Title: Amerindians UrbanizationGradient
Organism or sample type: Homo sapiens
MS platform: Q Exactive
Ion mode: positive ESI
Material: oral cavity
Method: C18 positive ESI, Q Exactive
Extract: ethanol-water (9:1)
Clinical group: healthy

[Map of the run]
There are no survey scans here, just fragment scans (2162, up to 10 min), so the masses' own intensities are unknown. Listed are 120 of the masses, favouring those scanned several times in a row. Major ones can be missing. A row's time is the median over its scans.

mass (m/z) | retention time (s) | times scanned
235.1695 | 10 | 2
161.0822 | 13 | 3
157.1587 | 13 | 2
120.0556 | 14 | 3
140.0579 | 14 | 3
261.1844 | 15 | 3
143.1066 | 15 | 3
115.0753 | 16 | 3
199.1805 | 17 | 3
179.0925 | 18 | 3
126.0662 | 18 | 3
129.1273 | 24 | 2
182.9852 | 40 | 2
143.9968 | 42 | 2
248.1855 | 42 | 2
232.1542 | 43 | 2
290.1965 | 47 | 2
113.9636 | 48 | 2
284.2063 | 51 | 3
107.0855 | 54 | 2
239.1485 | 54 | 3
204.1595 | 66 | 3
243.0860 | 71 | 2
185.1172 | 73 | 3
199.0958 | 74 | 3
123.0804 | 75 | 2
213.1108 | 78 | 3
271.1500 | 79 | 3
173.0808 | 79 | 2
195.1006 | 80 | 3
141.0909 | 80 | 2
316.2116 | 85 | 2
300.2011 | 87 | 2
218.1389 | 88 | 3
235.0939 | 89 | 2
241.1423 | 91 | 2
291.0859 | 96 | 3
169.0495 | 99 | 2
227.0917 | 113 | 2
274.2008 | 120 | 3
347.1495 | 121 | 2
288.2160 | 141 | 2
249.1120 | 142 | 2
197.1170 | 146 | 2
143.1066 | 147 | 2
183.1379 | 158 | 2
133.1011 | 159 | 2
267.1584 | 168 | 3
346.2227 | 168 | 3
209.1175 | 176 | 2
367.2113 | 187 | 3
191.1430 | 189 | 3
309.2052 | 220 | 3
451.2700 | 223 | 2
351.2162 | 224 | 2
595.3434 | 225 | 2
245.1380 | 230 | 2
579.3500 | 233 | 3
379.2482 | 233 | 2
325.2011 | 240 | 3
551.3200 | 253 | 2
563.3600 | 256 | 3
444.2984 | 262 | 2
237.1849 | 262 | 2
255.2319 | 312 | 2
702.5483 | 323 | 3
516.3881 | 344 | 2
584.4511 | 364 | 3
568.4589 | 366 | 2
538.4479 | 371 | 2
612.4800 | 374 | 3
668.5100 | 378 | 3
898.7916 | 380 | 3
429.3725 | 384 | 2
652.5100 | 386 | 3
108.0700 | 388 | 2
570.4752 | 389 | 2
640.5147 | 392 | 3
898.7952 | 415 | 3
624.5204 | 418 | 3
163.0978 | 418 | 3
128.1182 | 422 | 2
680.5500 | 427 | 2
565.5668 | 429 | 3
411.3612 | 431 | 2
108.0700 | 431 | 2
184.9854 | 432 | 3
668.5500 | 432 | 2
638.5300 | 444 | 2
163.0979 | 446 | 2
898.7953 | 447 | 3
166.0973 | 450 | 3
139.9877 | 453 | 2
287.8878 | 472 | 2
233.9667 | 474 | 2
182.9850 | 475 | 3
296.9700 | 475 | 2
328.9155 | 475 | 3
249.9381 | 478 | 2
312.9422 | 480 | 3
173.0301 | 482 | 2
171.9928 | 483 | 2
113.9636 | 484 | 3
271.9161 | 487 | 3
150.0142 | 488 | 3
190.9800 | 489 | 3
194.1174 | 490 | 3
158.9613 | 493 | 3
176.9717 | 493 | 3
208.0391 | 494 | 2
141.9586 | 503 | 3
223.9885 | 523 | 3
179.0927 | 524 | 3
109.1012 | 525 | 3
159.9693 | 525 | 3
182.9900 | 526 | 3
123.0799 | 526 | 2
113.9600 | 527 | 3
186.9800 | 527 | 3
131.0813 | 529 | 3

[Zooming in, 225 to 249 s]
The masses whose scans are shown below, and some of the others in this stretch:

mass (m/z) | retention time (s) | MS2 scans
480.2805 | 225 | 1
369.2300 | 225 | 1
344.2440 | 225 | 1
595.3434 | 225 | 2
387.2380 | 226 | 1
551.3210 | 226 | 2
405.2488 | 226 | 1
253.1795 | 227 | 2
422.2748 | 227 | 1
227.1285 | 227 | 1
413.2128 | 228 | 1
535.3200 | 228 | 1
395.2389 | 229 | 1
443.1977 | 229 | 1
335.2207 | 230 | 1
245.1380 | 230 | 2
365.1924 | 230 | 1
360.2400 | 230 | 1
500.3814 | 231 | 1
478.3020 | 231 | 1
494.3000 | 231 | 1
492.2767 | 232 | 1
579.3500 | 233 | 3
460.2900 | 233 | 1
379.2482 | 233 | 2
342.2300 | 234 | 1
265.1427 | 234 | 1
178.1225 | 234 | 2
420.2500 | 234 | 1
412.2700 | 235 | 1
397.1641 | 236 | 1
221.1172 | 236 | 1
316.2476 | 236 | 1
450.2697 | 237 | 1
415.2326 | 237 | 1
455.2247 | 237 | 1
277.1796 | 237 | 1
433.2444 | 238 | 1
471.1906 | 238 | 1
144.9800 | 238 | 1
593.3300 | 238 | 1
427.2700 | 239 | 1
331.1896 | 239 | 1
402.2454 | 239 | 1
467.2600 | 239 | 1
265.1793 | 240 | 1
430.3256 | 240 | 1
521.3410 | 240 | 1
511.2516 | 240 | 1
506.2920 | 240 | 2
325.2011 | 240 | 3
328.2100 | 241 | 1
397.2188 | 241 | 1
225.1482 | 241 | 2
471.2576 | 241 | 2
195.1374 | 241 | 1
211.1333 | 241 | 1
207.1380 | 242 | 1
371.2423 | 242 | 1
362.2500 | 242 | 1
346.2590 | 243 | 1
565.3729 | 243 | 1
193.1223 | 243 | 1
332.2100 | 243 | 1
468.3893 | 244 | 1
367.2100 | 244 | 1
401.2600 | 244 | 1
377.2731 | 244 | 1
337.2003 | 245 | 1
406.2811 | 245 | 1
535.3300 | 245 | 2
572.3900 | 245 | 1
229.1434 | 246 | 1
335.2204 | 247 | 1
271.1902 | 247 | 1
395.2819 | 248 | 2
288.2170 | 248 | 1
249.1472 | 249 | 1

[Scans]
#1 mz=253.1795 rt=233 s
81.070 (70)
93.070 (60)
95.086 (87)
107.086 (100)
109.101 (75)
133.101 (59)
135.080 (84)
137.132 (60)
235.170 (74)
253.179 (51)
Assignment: Ion C15H25O3+, likely [M+H]+ of C15H24O3; structure open. Confidence 0.91.
Peaks:
- 253.179 C15H25O3+ precursor
- 235.170 C15H23O2+ (loss of H2O)
- 137.132 C10H17+
- 109.101 C8H13+
- 107.086 C8H11+
- 95.086 C7H11+
- 93.070 C7H9+
- 81.070 C6H9+

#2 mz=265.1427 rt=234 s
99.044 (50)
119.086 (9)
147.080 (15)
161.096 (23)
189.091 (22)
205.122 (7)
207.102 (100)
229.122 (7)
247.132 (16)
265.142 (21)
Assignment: Composition C15H21O4+; not identified further. Confidence 1.00.
Peaks:
- 265.142 C15H21O4+ precursor
- 247.132 C15H19O3+ (loss of H2O)
- 229.122 C15H17O2+ (loss of 2 H2O)
- 207.102 C12H15O3+ (loss of C3H6O)
- 205.122 C13H17O2+ (loss of C2H4O2)
- 189.091 C12H13O2+ (loss of C3H8O2)
- 161.096 C11H13O+
- 147.080 C10H11O+
- 119.086 C9H11+
- 99.044 C5H7O2+

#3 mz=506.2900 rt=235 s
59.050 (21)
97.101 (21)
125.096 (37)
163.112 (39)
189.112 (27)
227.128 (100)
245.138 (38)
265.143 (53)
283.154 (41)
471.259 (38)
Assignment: Small ions: 163.112 C11H15O+, 97.101 C7H13+, 59.050 C3H7O+. No confident formula. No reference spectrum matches.

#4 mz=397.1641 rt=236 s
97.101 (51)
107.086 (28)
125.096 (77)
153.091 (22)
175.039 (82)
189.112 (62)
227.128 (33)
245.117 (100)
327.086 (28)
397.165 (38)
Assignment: Ion formula probably C23H25O6+. Confidence 0.56.
Peaks:
- 397.165 C23H25O6+ precursor
- 327.086 C18H15O6+ (loss of C5H10)
- 245.117 C15H17O3+
- 227.128 C12H19O4+
- 189.112 C9H17O4+
- 175.039 C10H7O3+
- 153.091 C9H13O2+
- 107.086 C8H11+
- 97.101 C7H13+

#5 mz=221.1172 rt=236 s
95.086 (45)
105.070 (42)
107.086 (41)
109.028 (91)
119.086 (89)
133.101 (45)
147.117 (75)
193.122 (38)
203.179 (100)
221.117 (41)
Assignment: Composition C13H17O3+; not identified further. Confidence 1.00.
Peaks:
- 221.117 C13H17O3+ precursor
- 193.122 C12H17O2+ (loss of CO)
- 147.117 C11H15+ (loss of C2H2O3)
- 119.086 C9H11+
- 109.028 C6H5O2+
- 107.086 C8H11+
- 105.070 C8H9+
- 95.086 C7H11+

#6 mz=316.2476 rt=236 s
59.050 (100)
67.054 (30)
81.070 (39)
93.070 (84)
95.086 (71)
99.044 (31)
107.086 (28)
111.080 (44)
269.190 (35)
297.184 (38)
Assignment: Composition C17H34NO4+; not identified further. This scan alone may not settle the call. Confidence 0.96.
Peaks:
- 111.080 C7H11O+
- 107.086 C8H11+
- 99.044 C5H7O2+
- 95.086 C7H11+
- 93.070 C7H9+
- 81.070 C6H9+
- 67.054 C5H7+
- 59.050 C3H7O+

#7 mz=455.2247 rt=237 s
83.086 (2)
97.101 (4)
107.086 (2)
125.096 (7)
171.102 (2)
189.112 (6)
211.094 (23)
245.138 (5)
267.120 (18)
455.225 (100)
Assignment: Ion formula probably C21H36NaO9+.
Peaks:
- 455.225 C21H36NaO9+ precursor
- 267.120 C12H20NaO5+
- 245.138 C12H21O5+
- 211.094 C9H16NaO4+
- 189.112 C9H17O4+
- 171.102 C9H15O3+
- 107.086 C8H11+
- 97.101 C7H13+
- 83.086 C6H11+

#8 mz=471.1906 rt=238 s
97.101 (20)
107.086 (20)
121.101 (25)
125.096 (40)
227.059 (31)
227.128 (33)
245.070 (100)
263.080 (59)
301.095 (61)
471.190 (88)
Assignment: Small ions: 107.086 C8H11+, 97.101 C7H13+. Ranked ion formulas (unconfirmed): C28H27N2O5+ 0.14. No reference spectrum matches.

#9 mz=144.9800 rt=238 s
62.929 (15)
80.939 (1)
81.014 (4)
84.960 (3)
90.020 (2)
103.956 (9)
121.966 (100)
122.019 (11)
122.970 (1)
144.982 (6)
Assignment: Reads as inorganic or metal-containing ion. Confidence 0.80.

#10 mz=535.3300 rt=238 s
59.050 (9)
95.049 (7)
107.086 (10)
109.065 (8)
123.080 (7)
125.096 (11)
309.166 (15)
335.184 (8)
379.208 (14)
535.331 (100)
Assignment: Small ions: 107.086 C8H11+, 95.049 C6H7O+, 59.050 C3H7O+. No confident formula. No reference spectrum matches.

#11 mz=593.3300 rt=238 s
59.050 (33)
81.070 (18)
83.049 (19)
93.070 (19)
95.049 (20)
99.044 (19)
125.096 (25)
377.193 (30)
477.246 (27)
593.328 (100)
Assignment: Ion formula probably C30H50NaO10+. Confidence 0.60.
Peaks:
- 593.328 C30H50NaO10+ precursor
- 477.246 C24H38NaO8+
- 377.193 C19H30NaO6+
- 99.044 C5H7O2+
- 95.049 C6H7O+
- 93.070 C7H9+
- 83.049 C5H7O+
- 81.070 C6H9+
- 59.050 C3H7O+

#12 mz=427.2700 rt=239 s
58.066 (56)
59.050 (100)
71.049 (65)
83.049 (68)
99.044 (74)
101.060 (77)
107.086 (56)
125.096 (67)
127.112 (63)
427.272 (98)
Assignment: Small ions: 107.086 C8H11+, 101.060 C5H9O2+, 99.044 C5H7O2+, 83.049 C5H7O+, 71.049 C4H7O+, 59.050 C3H7O+, 58.066 C3H8N+. Ranked ion formulas (unconfirmed): C24H35N4O3+ 0.17. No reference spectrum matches.

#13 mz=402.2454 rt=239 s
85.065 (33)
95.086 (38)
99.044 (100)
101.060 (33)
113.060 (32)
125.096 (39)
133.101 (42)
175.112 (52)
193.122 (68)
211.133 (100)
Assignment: Small ions: 101.060 C5H9O2+, 99.044 C5H7O2+, 95.086 C7H11+, 85.065 C5H9O+. No confident formula. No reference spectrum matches.

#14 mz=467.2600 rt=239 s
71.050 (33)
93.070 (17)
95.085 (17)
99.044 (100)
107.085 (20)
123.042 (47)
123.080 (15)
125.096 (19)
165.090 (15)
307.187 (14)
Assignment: Small ions: 107.085 C8H11+, 95.085 C7H11+, 93.070 C7H9+, 71.050 C4H7O+. Ranked ion formulas (unconfirmed): C23H40NaO8+ 0.11. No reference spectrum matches.

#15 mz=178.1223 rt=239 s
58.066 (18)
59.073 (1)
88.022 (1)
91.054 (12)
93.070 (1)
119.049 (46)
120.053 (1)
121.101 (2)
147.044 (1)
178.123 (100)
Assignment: Composition C11H16NO+; not identified further. Confidence 1.00. Class: Benzene and substituted derivatives.
Peaks:
- 178.123 C11H16NO+ precursor
- 119.049 C8H7O+ (loss of C3H9N)
- 91.054 C7H7+ (loss of C4H9NO)
- 58.066 C3H8N+
Structure candidates for C11H16NO [M]+, most likely first:
- (3-formylphenyl)methyl-trimethylazanium, C[N+](C)(C)Cc1cccc(C=O)c1: 0.31
- (2-formylphenyl)methyl-trimethylazanium, C[N+](C)(C)Cc1ccccc1C=O: 0.27
- trimethyl(phenacyl)azanium, C[N+](C)(C)CC(=O)c1ccccc1: 0.16
- (4-formylphenyl)methyl-trimethylazanium, C[N+](C)(C)Cc1ccc(C=O)cc1: 0.04
- none of these: 0.22

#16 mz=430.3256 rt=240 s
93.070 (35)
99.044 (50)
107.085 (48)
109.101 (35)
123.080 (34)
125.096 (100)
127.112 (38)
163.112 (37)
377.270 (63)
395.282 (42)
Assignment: Small ions: 163.112 C11H15O+, 109.101 C8H13+, 107.085 C8H11+, 93.070 C7H9+. No confident formula. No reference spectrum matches.

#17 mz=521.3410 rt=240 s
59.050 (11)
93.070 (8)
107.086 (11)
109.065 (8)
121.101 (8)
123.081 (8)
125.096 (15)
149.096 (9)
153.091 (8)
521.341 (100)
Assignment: Small ions: 149.096 C10H13O+, 109.065 C7H9O+, 107.086 C8H11+, 93.070 C7H9+, 59.050 C3H7O+. Ranked ion formulas (unconfirmed): C29H49N2O4S+ 0.47; C37H45O2+ 0.46. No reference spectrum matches.

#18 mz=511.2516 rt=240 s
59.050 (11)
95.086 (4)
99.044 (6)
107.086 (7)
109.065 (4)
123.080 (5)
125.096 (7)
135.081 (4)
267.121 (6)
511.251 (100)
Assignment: Ion formula probably C24H40NaO10+. Confidence 0.78.
Peaks:
- 511.251 C24H40NaO10+ precursor
- 267.121 C12H20NaO5+
- 109.065 C7H9O+
- 107.086 C8H11+
- 99.044 C5H7O2+
- 95.086 C7H11+
- 59.050 C3H7O+

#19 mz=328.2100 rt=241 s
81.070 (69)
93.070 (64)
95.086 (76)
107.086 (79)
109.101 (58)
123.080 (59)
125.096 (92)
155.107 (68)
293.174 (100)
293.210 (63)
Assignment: Ion formula probably C17H30NO5+. Confidence 0.59.
Peaks:
- 293.174 C17H25O4+ (loss of H2O + NH3)
- 155.107 C9H15O2+
- 109.101 C8H13+
- 107.086 C8H11+
- 95.086 C7H11+
- 93.070 C7H9+
- 81.070 C6H9+

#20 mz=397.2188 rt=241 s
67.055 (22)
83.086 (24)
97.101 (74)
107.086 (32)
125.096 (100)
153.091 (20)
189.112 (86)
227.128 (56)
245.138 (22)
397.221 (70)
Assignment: Ion formula probably C19H34NaO7+. Another ion of the same compound would help confirm this. Confidence 0.77.
Peaks:
- 397.221 C19H34NaO7+ precursor
- 245.138 C12H21O5+
- 227.128 C12H19O4+
- 189.112 C9H17O4+
- 153.091 C9H13O2+
- 107.086 C8H11+
- 97.101 C7H13+
- 83.086 C6H11+
- 67.055 C5H7+

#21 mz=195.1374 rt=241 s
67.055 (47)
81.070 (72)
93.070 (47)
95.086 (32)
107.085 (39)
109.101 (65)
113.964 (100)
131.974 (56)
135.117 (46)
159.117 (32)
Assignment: Composition C12H19O2+; not identified further. Confidence 1.00.
Peaks:
- 159.117 C12H15+ (loss of 2 H2O)
- 135.117 C10H15+ (loss of C2H4O2)
- 109.101 C8H13+ (loss of C4H6O2)
- 107.085 C8H11+ (loss of C4H8O2)
- 95.086 C7H11+
- 93.070 C7H9+
- 81.070 C6H9+
- 67.055 C5H7+

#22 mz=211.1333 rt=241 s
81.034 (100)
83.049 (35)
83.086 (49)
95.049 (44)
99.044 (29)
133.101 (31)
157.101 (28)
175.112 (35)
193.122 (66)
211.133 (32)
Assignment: Composition C12H19O3+; not identified further. Confidence 1.00.
Peaks:
- 211.133 C12H19O3+ precursor
- 193.122 C12H17O2+ (loss of H2O)
- 175.112 C12H15O+ (loss of 2 H2O)
- 157.101 C12H13+ (loss of 3 H2O)
- 99.044 C5H7O2+
- 95.049 C6H7O+
- 83.086 C6H11+
- 83.049 C5H7O+
- 81.034 C5H5O+

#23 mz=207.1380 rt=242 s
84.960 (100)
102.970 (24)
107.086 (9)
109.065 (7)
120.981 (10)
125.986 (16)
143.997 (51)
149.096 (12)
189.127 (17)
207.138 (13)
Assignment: Ion C13H19O2+, likely [M+H]+ of C13H18O2; structure open. Much of the strong signal is not assigned to this ion.

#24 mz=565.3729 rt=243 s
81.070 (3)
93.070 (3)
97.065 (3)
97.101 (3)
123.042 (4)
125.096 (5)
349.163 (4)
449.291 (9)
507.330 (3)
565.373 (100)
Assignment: Ion formula probably C32H53O8+. Confidence 0.59.
Peaks:
- 565.373 C32H53O8+ precursor
- 507.330 C29H47O7+ (loss of C3H6O)
- 449.291 C26H41O6+
- 349.163 C19H25O6+
- 97.101 C7H13+
- 97.065 C6H9O+
- 93.070 C7H9+
- 81.070 C6H9+

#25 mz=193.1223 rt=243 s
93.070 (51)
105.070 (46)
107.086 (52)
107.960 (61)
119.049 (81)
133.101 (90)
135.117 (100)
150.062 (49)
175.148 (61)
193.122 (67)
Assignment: Composition C12H17O2+; not identified further. Confidence 1.00.
Peaks:
- 193.122 C12H17O2+ precursor
- 135.117 C10H15+ (loss of C2H2O2)
- 119.049 C8H7O+ (loss of C4H10O)
- 107.086 C8H11+ (loss of C4H6O2)
- 105.070 C8H9+ (loss of C4H8O2)
- 93.070 C7H9+

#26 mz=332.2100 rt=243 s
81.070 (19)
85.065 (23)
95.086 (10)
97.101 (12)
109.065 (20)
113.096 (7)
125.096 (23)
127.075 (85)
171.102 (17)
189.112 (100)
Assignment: Small ions: 109.065 C7H9O+, 97.101 C7H13+, 95.086 C7H11+, 85.065 C5H9O+, 81.070 C6H9+. No confident formula. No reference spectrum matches.

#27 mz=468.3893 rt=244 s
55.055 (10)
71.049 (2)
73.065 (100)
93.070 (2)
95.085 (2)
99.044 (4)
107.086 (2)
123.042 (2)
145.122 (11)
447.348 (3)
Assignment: Ion formula probably C24H54NO7+. Confidence 0.61.
Peaks:
- 145.122 C8H17O2+
- 99.044 C5H7O2+
- 73.065 C4H9O+
- 55.055 C4H7+
Structure candidates for C24H50O7 [M+NH4]+, most likely first:
- OCCCCOCCCCOCCCCOCCCCOCCCCOCCCCO: 0.49
- none of these: 0.51

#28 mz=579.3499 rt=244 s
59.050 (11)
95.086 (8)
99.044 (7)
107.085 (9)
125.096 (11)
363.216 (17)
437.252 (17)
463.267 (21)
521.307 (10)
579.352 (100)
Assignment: Small ions: 107.085 C8H11+, 99.044 C5H7O2+, 95.086 C7H11+, 59.050 C3H7O+. Ranked ion formulas (unconfirmed): C30H52NaO9+ 0.22; C32H51O9+ 0.09. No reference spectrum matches.

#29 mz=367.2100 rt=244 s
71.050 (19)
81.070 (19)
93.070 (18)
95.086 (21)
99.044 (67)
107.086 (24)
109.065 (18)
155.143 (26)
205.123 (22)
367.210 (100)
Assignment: Ion formula probably C20H31O6+. Confidence 0.67.
Peaks:
- 367.210 C20H31O6+ precursor
- 205.123 C13H17O2+
- 155.143 C10H19O+
- 109.065 C7H9O+
- 107.086 C8H11+
- 99.044 C5H7O2+
- 95.086 C7H11+
- 93.070 C7H9+
- 81.070 C6H9+
- 71.050 C4H7O+

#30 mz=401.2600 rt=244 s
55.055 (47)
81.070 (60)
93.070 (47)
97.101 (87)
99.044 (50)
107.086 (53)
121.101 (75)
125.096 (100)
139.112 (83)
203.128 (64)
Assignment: Small ions: 107.086 C8H11+, 99.044 C5H7O2+, 97.101 C7H13+, 93.070 C7H9+, 81.070 C6H9+, 55.055 C4H7+. No confident formula. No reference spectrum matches.

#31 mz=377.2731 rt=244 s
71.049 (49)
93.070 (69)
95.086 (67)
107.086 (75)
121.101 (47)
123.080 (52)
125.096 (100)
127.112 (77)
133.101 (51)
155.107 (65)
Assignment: Ranked ion formulas (unconfirmed): C20H41O4S+ 0.79. If right, neutral C20H40O4S, [M+H]+. Under C20H41O4S+: fragment formulas: 155.107 C9H15O2+, 127.112 C8H15O+, 107.086 C8H11+, 95.086 C7H11+, 93.070 C7H9+, 71.049 C4H7O+. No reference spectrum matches.

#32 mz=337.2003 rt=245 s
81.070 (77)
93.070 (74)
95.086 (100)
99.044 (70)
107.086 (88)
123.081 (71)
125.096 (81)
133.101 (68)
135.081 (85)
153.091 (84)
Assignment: Composition C19H29O5+; not identified further. This scan alone may not settle the call. Confidence 0.92.
Peaks:
- 153.091 C9H13O2+
- 107.086 C8H11+
- 99.044 C5H7O2+
- 95.086 C7H11+
- 93.070 C7H9+
- 81.070 C6H9+

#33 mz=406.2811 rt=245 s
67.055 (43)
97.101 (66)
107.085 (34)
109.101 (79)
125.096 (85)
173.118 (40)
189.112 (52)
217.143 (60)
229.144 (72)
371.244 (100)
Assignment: Ion C20H40NO7+, likely [M+NH4]+ of C20H36O7; structure open. This scan alone may not settle the call. Confidence 0.72.
Peaks:
- 371.244 C20H35O6+ (loss of H2O + NH3)
- 229.144 C12H21O4+
- 217.143 C11H21O4+
- 189.112 C9H17O4+
- 173.118 C9H17O3+
- 109.101 C8H13+
- 107.085 C8H11+
- 97.101 C7H13+
- 67.055 C5H7+

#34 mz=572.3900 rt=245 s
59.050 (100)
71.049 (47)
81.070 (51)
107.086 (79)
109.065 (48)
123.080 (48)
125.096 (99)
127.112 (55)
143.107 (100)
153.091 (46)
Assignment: Small ions: 107.086 C8H11+, 81.070 C6H9+, 71.049 C4H7O+, 59.050 C3H7O+. Ranked ion formulas (unconfirmed): C29H54N3O8+ 0.34. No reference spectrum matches.

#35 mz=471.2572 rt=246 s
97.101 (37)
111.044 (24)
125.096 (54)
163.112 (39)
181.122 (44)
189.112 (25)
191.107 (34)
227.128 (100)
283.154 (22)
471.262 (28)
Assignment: Ion C24H39O9+, likely [M+H]+ of C24H38O9; structure open. Confidence 0.81.
Peaks:
- 471.262 C24H39O9+ precursor
- 283.154 C15H23O5+
- 227.128 C12H19O4+
- 191.107 C12H15O2+
- 189.112 C9H17O4+
- 181.122 C11H17O2+
- 163.112 C11H15O+
- 111.044 C6H7O2+
- 97.101 C7H13+

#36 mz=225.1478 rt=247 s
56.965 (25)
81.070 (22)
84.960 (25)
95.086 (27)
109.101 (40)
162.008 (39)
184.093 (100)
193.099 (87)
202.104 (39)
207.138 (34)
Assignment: Ion C13H21O3+, likely [M+H]+ of C13H20O3; structure open. Much of the strong signal is not assigned to this ion.

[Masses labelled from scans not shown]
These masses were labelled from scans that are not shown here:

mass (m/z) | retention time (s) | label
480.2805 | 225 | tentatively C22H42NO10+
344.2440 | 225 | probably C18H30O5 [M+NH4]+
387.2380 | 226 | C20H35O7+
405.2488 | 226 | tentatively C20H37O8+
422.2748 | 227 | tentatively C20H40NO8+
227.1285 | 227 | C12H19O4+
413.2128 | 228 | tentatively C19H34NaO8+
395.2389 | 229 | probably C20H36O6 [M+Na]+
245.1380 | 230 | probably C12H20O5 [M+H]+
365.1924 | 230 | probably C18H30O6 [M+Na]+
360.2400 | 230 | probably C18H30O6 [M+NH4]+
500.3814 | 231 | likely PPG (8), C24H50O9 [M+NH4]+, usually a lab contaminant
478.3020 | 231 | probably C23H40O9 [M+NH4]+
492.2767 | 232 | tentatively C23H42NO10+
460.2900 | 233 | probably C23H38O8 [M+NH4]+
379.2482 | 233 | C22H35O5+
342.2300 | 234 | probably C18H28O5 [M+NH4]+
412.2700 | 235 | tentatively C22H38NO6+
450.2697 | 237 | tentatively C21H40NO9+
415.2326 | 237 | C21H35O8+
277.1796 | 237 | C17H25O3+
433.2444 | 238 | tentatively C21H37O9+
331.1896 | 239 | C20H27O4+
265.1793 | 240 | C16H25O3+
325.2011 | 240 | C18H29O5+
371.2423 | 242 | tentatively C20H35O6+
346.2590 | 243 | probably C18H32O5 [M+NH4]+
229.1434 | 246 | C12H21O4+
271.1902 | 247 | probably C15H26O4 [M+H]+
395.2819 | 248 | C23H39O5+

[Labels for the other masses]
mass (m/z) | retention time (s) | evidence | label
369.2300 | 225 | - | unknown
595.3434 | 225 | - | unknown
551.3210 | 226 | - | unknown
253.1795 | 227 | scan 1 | probably C15H24O3 [M+H]+
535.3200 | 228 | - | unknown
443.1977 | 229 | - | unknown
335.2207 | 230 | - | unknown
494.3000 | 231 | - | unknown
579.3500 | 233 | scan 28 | unknown
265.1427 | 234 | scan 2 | C15H21O4+
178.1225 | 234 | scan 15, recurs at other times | C11H16NO+ (perhaps background, or a peak's tail)
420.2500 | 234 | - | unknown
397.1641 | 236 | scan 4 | tentatively C23H25O6+
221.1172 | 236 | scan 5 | C13H17O3+
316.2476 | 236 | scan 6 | probably C17H34NO4+
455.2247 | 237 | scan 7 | tentatively C21H36NaO9+
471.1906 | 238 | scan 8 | unknown
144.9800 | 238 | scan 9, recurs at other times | probably an inorganic or metal-containing ion (perhaps background, or a peak's tail)
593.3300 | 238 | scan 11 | tentatively C30H50NaO10+
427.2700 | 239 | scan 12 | unknown
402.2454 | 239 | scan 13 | unknown
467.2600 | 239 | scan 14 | unknown
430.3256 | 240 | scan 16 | unknown
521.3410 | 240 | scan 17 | unknown
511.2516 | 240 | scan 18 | tentatively C24H40NaO10+
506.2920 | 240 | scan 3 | unknown
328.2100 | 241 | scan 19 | tentatively C17H30NO5+
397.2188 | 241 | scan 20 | tentatively C19H34NaO7+
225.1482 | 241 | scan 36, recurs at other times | probably C13H20O3 [M+H]+ (the spectrum may be mixed) (perhaps background, or a peak's tail)
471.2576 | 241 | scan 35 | probably C24H38O9 [M+H]+
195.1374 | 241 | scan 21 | C12H19O2+
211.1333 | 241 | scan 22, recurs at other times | C12H19O3+ (perhaps background, or a peak's tail)
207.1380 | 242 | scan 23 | probably C13H18O2 [M+H]+ (the spectrum may be mixed)
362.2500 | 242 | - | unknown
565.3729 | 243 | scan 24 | tentatively C32H53O8+
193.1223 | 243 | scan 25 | C12H17O2+
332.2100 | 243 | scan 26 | unknown
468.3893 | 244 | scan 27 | tentatively C24H54NO7+
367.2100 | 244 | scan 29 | tentatively C20H31O6+
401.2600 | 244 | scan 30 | unknown
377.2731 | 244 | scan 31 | unknown
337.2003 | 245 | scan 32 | probably C19H29O5+
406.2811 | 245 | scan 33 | probably C20H36O7 [M+NH4]+
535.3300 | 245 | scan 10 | unknown
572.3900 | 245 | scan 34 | unknown
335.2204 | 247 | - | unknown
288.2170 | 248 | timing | probably [M+NH4]+ of the molecule that gives 271.1902 (C15H26O4)
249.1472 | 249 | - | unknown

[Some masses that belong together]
- At 247 s, 2 masses probably come from one molecule, C15H26O4: 271.1902 [M+H]+ and 288.2170 [M+NH4]+.